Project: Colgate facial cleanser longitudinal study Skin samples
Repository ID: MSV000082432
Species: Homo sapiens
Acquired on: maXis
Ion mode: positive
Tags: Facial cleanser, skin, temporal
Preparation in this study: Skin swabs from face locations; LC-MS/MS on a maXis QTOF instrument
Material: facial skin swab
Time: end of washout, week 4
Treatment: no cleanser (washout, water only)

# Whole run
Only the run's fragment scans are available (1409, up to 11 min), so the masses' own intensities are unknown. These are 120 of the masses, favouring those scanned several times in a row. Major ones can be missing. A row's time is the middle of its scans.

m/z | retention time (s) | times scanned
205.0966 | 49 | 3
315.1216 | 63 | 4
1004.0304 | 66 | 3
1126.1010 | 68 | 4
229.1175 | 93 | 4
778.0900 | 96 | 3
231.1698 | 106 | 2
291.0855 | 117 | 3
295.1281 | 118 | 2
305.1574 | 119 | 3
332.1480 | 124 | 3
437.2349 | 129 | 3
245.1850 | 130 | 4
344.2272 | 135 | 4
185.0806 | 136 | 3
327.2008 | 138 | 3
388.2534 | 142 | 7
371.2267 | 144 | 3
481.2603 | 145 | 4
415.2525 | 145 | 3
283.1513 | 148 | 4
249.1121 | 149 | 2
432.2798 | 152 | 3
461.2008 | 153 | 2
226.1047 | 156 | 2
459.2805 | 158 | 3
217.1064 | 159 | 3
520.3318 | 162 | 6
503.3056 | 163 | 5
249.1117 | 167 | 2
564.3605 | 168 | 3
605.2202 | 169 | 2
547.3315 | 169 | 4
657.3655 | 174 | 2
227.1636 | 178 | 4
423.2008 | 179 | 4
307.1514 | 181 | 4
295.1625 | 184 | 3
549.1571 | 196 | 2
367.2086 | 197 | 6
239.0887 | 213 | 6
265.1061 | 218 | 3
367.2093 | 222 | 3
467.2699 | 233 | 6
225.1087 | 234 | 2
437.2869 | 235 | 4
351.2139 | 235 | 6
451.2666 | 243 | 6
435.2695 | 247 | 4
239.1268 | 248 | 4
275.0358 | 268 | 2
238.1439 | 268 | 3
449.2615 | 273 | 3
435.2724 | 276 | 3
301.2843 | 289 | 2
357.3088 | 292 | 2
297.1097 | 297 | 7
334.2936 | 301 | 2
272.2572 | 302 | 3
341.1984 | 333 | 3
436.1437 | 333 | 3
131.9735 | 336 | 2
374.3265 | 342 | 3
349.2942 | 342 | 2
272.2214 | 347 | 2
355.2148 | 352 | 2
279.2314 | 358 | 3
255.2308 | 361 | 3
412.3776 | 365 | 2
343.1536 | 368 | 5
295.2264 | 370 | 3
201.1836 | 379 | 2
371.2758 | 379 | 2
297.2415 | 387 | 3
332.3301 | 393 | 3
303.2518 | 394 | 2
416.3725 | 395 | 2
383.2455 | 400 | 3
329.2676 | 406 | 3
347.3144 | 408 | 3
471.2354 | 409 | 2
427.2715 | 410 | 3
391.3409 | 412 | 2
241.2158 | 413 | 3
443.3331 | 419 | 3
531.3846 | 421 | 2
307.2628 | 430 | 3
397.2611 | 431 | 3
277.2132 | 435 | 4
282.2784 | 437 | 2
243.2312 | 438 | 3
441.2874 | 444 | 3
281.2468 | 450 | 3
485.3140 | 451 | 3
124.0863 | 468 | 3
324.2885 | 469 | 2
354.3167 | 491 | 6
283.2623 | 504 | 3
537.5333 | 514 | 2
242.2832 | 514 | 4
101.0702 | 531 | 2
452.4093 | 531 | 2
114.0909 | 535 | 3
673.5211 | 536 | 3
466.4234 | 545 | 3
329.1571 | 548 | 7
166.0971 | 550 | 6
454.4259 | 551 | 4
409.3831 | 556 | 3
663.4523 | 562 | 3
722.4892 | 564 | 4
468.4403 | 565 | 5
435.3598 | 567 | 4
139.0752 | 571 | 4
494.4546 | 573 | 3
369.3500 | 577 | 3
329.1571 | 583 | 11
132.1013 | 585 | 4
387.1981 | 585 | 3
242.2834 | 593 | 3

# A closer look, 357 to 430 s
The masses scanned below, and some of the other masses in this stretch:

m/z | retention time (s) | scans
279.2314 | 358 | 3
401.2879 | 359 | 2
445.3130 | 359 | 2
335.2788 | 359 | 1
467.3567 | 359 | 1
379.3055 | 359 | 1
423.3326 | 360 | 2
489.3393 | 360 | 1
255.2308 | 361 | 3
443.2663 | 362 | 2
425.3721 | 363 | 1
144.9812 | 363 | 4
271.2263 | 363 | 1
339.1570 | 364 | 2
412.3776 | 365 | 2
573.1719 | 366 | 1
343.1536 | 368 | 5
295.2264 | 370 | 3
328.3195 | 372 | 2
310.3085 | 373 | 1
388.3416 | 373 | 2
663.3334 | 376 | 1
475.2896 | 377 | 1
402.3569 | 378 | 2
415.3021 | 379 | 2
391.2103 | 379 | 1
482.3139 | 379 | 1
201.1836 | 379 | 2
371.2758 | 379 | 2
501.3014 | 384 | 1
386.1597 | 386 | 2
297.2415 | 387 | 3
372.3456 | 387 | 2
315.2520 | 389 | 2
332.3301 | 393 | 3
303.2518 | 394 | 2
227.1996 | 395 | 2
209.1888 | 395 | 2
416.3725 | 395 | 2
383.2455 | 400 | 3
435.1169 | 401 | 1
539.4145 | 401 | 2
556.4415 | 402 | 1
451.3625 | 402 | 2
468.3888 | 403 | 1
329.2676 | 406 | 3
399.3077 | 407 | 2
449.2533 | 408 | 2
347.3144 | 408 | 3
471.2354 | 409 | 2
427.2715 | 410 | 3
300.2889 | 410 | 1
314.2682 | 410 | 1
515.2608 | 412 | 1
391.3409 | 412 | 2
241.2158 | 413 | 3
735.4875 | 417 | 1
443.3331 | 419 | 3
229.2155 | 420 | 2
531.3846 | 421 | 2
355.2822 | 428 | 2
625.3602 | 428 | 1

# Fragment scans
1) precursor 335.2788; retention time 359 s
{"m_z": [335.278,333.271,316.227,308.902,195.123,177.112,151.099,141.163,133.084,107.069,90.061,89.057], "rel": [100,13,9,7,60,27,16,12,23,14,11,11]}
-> Ion C18H39O5+, likely [M+H]+ of C18H38O5; structure open. A better scan would help confirm this. Confidence 0.87.
Peak assignments: 107.069 = C4H11O3+ | 141.163 = C10H21+ | 195.123 = C8H19O5+
Structure candidates for C18H38O5 [M+H]+, most likely first: 2-[2-[2-(2-decoxyethoxy)ethoxy]ethoxy]ethanol, CCCCCCCCCCOCCOCCOCCOCCO: 0.31 | 2-[2-[2-[2-(2-methylnonoxy)ethoxy]ethoxy]ethoxy]ethanol, CCCCCCCC(C)COCCOCCOCCOCCO: 0.05 | 2-[2-[2-[2-(3-methylnonoxy)ethoxy]ethoxy]ethoxy]ethanol, CCCCCCC(C)CCOCCOCCOCCOCCO: 0.03 | other: 0.61

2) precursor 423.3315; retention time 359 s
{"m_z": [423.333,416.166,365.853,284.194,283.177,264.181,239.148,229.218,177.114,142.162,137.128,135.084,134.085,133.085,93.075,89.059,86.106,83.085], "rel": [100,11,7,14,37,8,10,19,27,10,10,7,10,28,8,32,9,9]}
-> Ion C22H47O7+, likely [M+H]+ of C22H46O7; structure open.

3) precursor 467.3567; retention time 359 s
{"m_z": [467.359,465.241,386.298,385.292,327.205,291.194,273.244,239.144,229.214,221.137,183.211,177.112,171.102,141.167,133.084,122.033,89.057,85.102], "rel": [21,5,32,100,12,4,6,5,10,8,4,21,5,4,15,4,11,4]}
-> Ion C24H51O8+, likely [M+H]+ of C24H50O8; structure open. A better scan would help confirm this. Confidence 0.74.
Peak assignments: 85.102 = C6H13+ | 171.102 = C9H15O3+ | 177.112 = C8H17O4+ | 183.211 = C13H27+ | 221.137 = C10H21O5+ | 385.292 = C22H41O5+ | 467.359 = C24H51O8+ (precursor)
Structure candidates for C24H50O8 [M+H]+, most likely first: CCCCCCCCCCOCCOCCOCCOCCOCCOCCOCCO: 0.15 | OCCOCCOCCOCCCCCCCCCCCCOCCOCCOCCO: 0.04 | CCCCCCCCCCC(O)COCCOCCOCCOCCOCCOCCO: 0.04 | CC(C)CCCCCCCOCCOCCOCCOCCOCCOCCOCCO: 0.03 | OCCCCCCCCCCCCOCCOCCOCCOCCOCCOCCO: 0.03 | other: 0.71

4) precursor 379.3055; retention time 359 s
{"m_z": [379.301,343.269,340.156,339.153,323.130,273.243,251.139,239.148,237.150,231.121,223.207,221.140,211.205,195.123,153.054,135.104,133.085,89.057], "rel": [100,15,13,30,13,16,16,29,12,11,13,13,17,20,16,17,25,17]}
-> The ion is C20H43O6+. A better scan would help confirm this.

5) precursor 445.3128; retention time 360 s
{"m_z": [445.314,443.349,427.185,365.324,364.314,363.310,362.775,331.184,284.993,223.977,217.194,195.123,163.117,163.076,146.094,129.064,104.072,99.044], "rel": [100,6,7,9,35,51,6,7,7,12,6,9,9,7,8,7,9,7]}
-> Comes out with scan 2, and the two masses fit one molecule, C22H46O7, as [M+H]+ there and [M+Na]+ here. That would make the ion C22H46NaO7+.

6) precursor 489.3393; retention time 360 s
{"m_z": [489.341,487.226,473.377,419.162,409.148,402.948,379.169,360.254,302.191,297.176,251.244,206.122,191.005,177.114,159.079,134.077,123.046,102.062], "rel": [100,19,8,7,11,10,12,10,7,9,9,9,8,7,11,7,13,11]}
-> Elutes with scan 3, and the two masses fit one molecule, C24H50O8, as [M+H]+ there and [M+Na]+ here. That would make the ion C24H50NaO8+.

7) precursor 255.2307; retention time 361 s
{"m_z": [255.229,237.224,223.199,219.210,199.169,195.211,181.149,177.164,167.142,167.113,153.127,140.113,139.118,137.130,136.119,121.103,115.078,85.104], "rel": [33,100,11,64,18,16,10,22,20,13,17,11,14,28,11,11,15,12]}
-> The ion is C16H31O2+. Some main peaks are unassigned, so the spectrum may be mixed.

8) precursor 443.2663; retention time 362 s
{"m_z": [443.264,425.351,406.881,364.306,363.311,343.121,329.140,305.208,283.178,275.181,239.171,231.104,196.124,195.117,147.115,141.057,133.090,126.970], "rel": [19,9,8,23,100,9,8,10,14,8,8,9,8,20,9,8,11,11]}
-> [M+H]+ of C20H42O8S; a weak lead is CCCCCCCCCCCCOCCOCCOCCOCCOS(=O)(=O)O or something close to it. A better scan would help confirm this. Confidence 0.64.
Peak assignments: 126.970 = CH3O5S+ | 147.115 = C11H15+ | 195.117 = C15H15+ | 231.104 = C11H19O3S+ | 363.311 = C20H43O5+ (loss of SO3) | 443.264 = C20H43O8S+ (precursor)

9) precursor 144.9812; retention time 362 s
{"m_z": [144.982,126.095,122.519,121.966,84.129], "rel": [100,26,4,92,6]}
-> Best ion formula, uncertain: C2H7ClO3P+. A better scan would help confirm this. Some main peaks are unassigned, so the spectrum may be mixed.

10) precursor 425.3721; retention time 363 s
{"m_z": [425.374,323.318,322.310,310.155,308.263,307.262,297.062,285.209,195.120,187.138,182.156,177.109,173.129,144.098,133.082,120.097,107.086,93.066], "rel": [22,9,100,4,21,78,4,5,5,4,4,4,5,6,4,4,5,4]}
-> Ion C25H49N2O3+, likely [M+H]+ of C25H48N2O3; structure open. A better scan would help confirm this. Confidence 0.77.
Peak assignments: 107.086 = C8H11+ | 173.129 = C8H17N2O2+ | 307.262 = C20H35O2+ | 322.310 = C21H40NO+ | 425.374 = C25H49N2O3+ (precursor)
Structure candidates, most likely first: CCCCCCCCC=CCCCCCCCC(=O)NCCC[N+](C)(C)CC(=O)[O-] as [M+H]+: 0.23 | CCCCCCCCC=CCCCCCCCC(=O)NCCC[N+](C)(C)CC(=O)O as [M]+: 0.06 | other: 0.71

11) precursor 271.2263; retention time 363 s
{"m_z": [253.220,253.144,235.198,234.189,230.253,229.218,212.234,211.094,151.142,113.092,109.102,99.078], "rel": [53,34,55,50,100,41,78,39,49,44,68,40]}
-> Best ion formula, uncertain: C16H31O3+. Some main peaks are unassigned, so the spectrum may be mixed.

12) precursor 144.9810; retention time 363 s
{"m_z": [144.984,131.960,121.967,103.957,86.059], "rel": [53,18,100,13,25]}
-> Reads as inorganic or metal-containing ion. Confidence 0.80.

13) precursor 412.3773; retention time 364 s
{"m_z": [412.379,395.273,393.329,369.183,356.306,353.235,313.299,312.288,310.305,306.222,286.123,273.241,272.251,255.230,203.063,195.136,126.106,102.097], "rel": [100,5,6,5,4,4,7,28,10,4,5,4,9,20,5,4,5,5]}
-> Best ion formula, uncertain: C25H50NO3+.

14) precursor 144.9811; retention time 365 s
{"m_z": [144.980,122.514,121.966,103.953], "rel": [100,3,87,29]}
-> Best ion formula, uncertain: C2H7ClO3P+. A better scan would help confirm this. Some main peaks are unassigned, so the spectrum may be mixed.

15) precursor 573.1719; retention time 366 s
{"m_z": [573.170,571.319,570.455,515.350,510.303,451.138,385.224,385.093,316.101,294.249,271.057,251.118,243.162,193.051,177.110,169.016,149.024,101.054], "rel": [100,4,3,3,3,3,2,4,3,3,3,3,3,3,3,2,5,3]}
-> Best ion formula, uncertain: C30H30NaO10+. Another ion of the same compound would help confirm this.

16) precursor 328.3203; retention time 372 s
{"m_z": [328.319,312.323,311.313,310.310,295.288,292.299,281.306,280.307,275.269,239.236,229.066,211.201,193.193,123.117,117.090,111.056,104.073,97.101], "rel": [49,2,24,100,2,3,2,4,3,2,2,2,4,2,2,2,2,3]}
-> The ion is C20H42NO2+. Confidence 0.99.
Peak assignments: 310.310 = C20H40NO+ (loss of H2O) | 328.319 = C20H42NO2+ (precursor)

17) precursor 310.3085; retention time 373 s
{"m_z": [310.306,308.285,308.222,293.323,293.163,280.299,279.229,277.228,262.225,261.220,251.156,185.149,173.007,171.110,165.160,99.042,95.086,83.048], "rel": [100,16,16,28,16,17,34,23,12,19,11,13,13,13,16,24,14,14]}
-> Mass differences fit CH2O to 280.299. Fragments with one fitting formula: 95.086 C7H11+.

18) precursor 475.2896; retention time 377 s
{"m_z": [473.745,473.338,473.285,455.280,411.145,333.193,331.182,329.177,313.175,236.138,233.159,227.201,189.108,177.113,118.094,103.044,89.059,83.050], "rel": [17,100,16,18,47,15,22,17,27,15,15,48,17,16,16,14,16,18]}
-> Fragments with one fitting formula: 89.059 C4H9O2+.

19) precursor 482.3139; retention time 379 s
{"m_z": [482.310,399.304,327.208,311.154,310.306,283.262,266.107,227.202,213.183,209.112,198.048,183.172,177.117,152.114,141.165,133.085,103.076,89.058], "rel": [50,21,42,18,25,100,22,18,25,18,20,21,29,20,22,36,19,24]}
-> Fragments with one fitting formula: 141.165 C10H21+, 103.076 C5H11O2+.

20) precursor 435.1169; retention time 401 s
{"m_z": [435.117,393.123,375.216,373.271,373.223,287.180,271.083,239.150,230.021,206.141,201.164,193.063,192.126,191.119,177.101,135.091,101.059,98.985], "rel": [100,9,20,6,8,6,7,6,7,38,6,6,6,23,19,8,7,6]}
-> Likely CCN(CC)c1ccc(N=Nc2c(Cl)cc([N+](=O)[O-])cc2[N+](=O)[O-])c(NC(C)=O)c1 (C18H19ClN6O5, [M+H]+).

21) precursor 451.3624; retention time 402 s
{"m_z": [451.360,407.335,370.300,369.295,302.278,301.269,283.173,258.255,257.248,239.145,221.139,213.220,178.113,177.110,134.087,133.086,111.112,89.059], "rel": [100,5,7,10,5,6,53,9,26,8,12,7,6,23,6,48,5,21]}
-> Ion C24H51O7+, likely [M+H]+ of C24H50O7; structure open. Confidence 0.96. Likely class: Organooxygen compounds.
Peak assignments: 213.220 = C14H29O+ | 257.248 = C16H33O2+ | 283.173 = C12H27O7+ | 407.335 = C22H47O6+ (loss of C2H4O) | 451.360 = C24H51O7+ (precursor)
Structure candidates for C24H50O7 [M+H]+, most likely first: Hexaethylene glycol monododecyl ether, CCCCCCCCCCCCOCCOCCOCCOCCOCCOCCO: 0.46 | other: 0.54

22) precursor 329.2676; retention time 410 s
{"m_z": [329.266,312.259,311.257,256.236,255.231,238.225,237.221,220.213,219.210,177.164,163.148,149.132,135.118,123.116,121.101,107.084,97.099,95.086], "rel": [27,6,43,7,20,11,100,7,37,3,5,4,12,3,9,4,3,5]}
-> The ion is C19H37O4+. Confidence 1.00.
Peak assignments: 95.086 = C7H11+ | 107.084 = C8H11+ | 121.101 = C9H13+ | 163.148 = C12H19+ | 219.210 = C16H27+ | 237.221 = C16H29O+ (loss of C3H8O3) | 255.231 = C16H31O2+ (loss of C3H6O2) | 311.257 = C19H35O3+ (loss of H2O) | 329.266 = C19H37O4+ (precursor)

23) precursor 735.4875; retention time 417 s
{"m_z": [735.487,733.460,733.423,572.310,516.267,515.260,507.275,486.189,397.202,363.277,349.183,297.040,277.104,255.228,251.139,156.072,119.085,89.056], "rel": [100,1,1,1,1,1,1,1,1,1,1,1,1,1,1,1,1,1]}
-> Best ion formula, uncertain: C36H72NaO13+. Another ion of the same compound would help confirm this.

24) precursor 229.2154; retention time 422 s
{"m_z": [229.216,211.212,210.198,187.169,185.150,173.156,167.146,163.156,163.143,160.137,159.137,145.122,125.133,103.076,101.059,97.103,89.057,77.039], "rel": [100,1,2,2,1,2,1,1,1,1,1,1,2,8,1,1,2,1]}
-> Ion C14H29O2+, likely [M+H]+ of C14H28O2; structure open. Confidence 0.90. Likely class: Fatty Acyls.
Peak assignments: 101.059 = C5H9O2+ | 103.076 = C5H11O2+ | 125.133 = C9H17+ | 145.122 = C8H17O2+ (loss of C6H12) | 159.137 = C9H19O2+ (loss of C5H10) | 187.169 = C11H23O2+ (loss of C3H6) | 229.216 = C14H29O2+ (precursor)
Structure candidates for C14H28O2 [M+H]+, most likely first: Ethyl dodecanoate, CCCCCCCCCCCC(=O)OCC: 0.21 | 7-methyloctyl pentanoate, CCCCC(=O)OCCCCCCC(C)C: 0.11 | Dodecyl acetate, CCCCCCCCCCCCOC(C)=O: 0.09 | 7-methyloctyl 3-methylbutanoate, CC(C)CCCCCCOC(=O)CC(C)C: 0.07 | other: 0.52

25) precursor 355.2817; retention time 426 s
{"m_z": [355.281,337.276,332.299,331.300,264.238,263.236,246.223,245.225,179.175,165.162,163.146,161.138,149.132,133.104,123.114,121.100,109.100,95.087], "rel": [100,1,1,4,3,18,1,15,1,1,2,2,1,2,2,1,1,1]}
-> The ion is C21H39O4+. Confidence 1.00.
Peak assignments: 109.100 = C8H13+ | 149.132 = C11H17+ | 245.225 = C18H29+ | 263.236 = C18H31O+ (loss of C3H8O3) | 355.281 = C21H39O4+ (precursor)

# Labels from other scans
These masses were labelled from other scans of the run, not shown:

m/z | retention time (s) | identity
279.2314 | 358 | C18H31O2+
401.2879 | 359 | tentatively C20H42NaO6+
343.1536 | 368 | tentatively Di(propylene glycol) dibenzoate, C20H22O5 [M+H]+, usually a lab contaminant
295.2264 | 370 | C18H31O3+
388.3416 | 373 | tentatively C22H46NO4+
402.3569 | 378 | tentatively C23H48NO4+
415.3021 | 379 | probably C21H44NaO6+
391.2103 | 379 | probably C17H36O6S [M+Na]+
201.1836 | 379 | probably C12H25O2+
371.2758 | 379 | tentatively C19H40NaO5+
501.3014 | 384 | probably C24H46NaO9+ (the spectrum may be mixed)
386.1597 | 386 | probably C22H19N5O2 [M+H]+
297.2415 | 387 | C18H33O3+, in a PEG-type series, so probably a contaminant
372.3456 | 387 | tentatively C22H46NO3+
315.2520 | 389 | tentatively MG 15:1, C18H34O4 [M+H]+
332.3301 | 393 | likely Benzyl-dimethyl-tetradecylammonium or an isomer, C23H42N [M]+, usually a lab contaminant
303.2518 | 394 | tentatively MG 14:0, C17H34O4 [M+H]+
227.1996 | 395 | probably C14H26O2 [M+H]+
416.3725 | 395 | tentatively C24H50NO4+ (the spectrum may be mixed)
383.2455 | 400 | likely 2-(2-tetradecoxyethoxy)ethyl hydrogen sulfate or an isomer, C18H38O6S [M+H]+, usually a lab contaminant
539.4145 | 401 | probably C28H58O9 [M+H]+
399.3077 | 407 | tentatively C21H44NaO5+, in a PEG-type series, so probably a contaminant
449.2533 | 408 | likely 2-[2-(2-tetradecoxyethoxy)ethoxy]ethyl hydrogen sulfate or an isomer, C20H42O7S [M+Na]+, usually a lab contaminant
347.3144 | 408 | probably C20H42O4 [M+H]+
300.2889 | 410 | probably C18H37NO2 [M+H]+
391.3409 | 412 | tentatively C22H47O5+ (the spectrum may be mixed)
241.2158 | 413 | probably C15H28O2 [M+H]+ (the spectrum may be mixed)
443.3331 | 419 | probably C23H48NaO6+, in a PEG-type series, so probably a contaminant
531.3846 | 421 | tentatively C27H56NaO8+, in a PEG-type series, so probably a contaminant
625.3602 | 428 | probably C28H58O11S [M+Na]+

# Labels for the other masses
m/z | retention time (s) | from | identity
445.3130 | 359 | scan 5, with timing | probably [M+Na]+ of the molecule that gives 423.3326 (C22H46O7)
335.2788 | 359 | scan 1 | probably C18H38O5 [M+H]+
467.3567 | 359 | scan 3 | probably C24H50O8 [M+H]+
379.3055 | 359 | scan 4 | probably C20H43O6+
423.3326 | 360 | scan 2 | probably C22H46O7 [M+H]+
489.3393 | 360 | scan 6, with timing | probably [M+Na]+ of the molecule that gives 467.3567 (C24H50O8)
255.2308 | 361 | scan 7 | probably C16H31O2+ (the spectrum may be mixed)
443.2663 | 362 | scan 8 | tentatively CCCCCCCCCCCCOCCOCCOCCOCCOS(=O)(=O)O or an isomer, C20H42O8S [M+H]+, usually a lab contaminant
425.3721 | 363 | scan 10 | probably C25H48N2O3 [M+H]+
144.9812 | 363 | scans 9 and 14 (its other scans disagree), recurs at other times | tentatively C2H7ClO3P+ (the spectrum may be mixed) (perhaps background, or a peak's tail)
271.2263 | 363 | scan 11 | tentatively C16H31O3+ (the spectrum may be mixed)
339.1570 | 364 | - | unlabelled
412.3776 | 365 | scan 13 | tentatively C25H50NO3+
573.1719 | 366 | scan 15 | tentatively C30H30NaO10+
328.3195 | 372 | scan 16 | C20H42NO2+
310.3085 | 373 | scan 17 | unlabelled
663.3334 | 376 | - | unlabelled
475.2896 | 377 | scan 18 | unlabelled
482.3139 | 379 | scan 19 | unlabelled
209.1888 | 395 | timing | probably [M+H-H2O]+ of the molecule that gives 227.1996 (C14H26O2)
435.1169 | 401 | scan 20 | likely CCN(CC)c1ccc(N=Nc2c(Cl)cc([N+](=O)[O-])cc2[N+](=O)[O-])c(NC(C)=O)c1, C18H19ClN6O5 [M+H]+, usually a lab contaminant
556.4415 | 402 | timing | probably [M+NH4]+ of the molecule that gives 539.4145 (C28H58O9)
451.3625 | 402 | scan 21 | probably C24H50O7 [M+H]+
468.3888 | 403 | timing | probably [M+NH4]+ of the molecule that gives 451.3625 (C24H50O7)
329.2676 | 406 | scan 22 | C19H37O4+
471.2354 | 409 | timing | probably [M+2Na-H]+ of the molecule that gives 449.2533 (C20H42O7S), usually a lab contaminant
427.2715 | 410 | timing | probably [M+H]+ of the molecule that gives 449.2533 (C20H42O7S), usually a lab contaminant
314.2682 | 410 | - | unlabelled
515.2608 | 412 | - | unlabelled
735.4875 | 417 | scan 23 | tentatively C36H72NaO13+
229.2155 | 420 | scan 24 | probably C14H28O2 [M+H]+
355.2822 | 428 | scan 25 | C21H39O4+, in a PEG-type series, so probably a contaminant

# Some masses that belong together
- At 359 s, 2 masses probably come from one molecule, C24H50O8: 467.3567 [M+H]+ and 489.3393 [M+Na]+.
- At 360 s, 2 masses probably come from one molecule, C22H46O7: 423.3326 [M+H]+ and 445.3130 [M+Na]+.
- At 395 s, 2 masses probably come from one molecule, C14H26O2: 227.1996 [M+H]+ and 209.1888 [M+H-H2O]+.
- At 401 s, 2 masses probably come from one molecule, C28H58O9: 539.4145 [M+H]+ and 556.4415 [M+NH4]+.
- At 402 s, 2 masses probably come from one molecule, C24H50O7: 451.3625 [M+H]+ and 468.3888 [M+NH4]+.
- At 408 s, 3 masses probably come from one molecule, likely 2-[2-(2-tetradecoxyethoxy)ethoxy]ethyl hydrogen sulfate or an isomer (C20H42O7S), usually a lab contaminant: 449.2533 [M+Na]+, 427.2715 [M+H]+ and 471.2354 [M+2Na-H]+.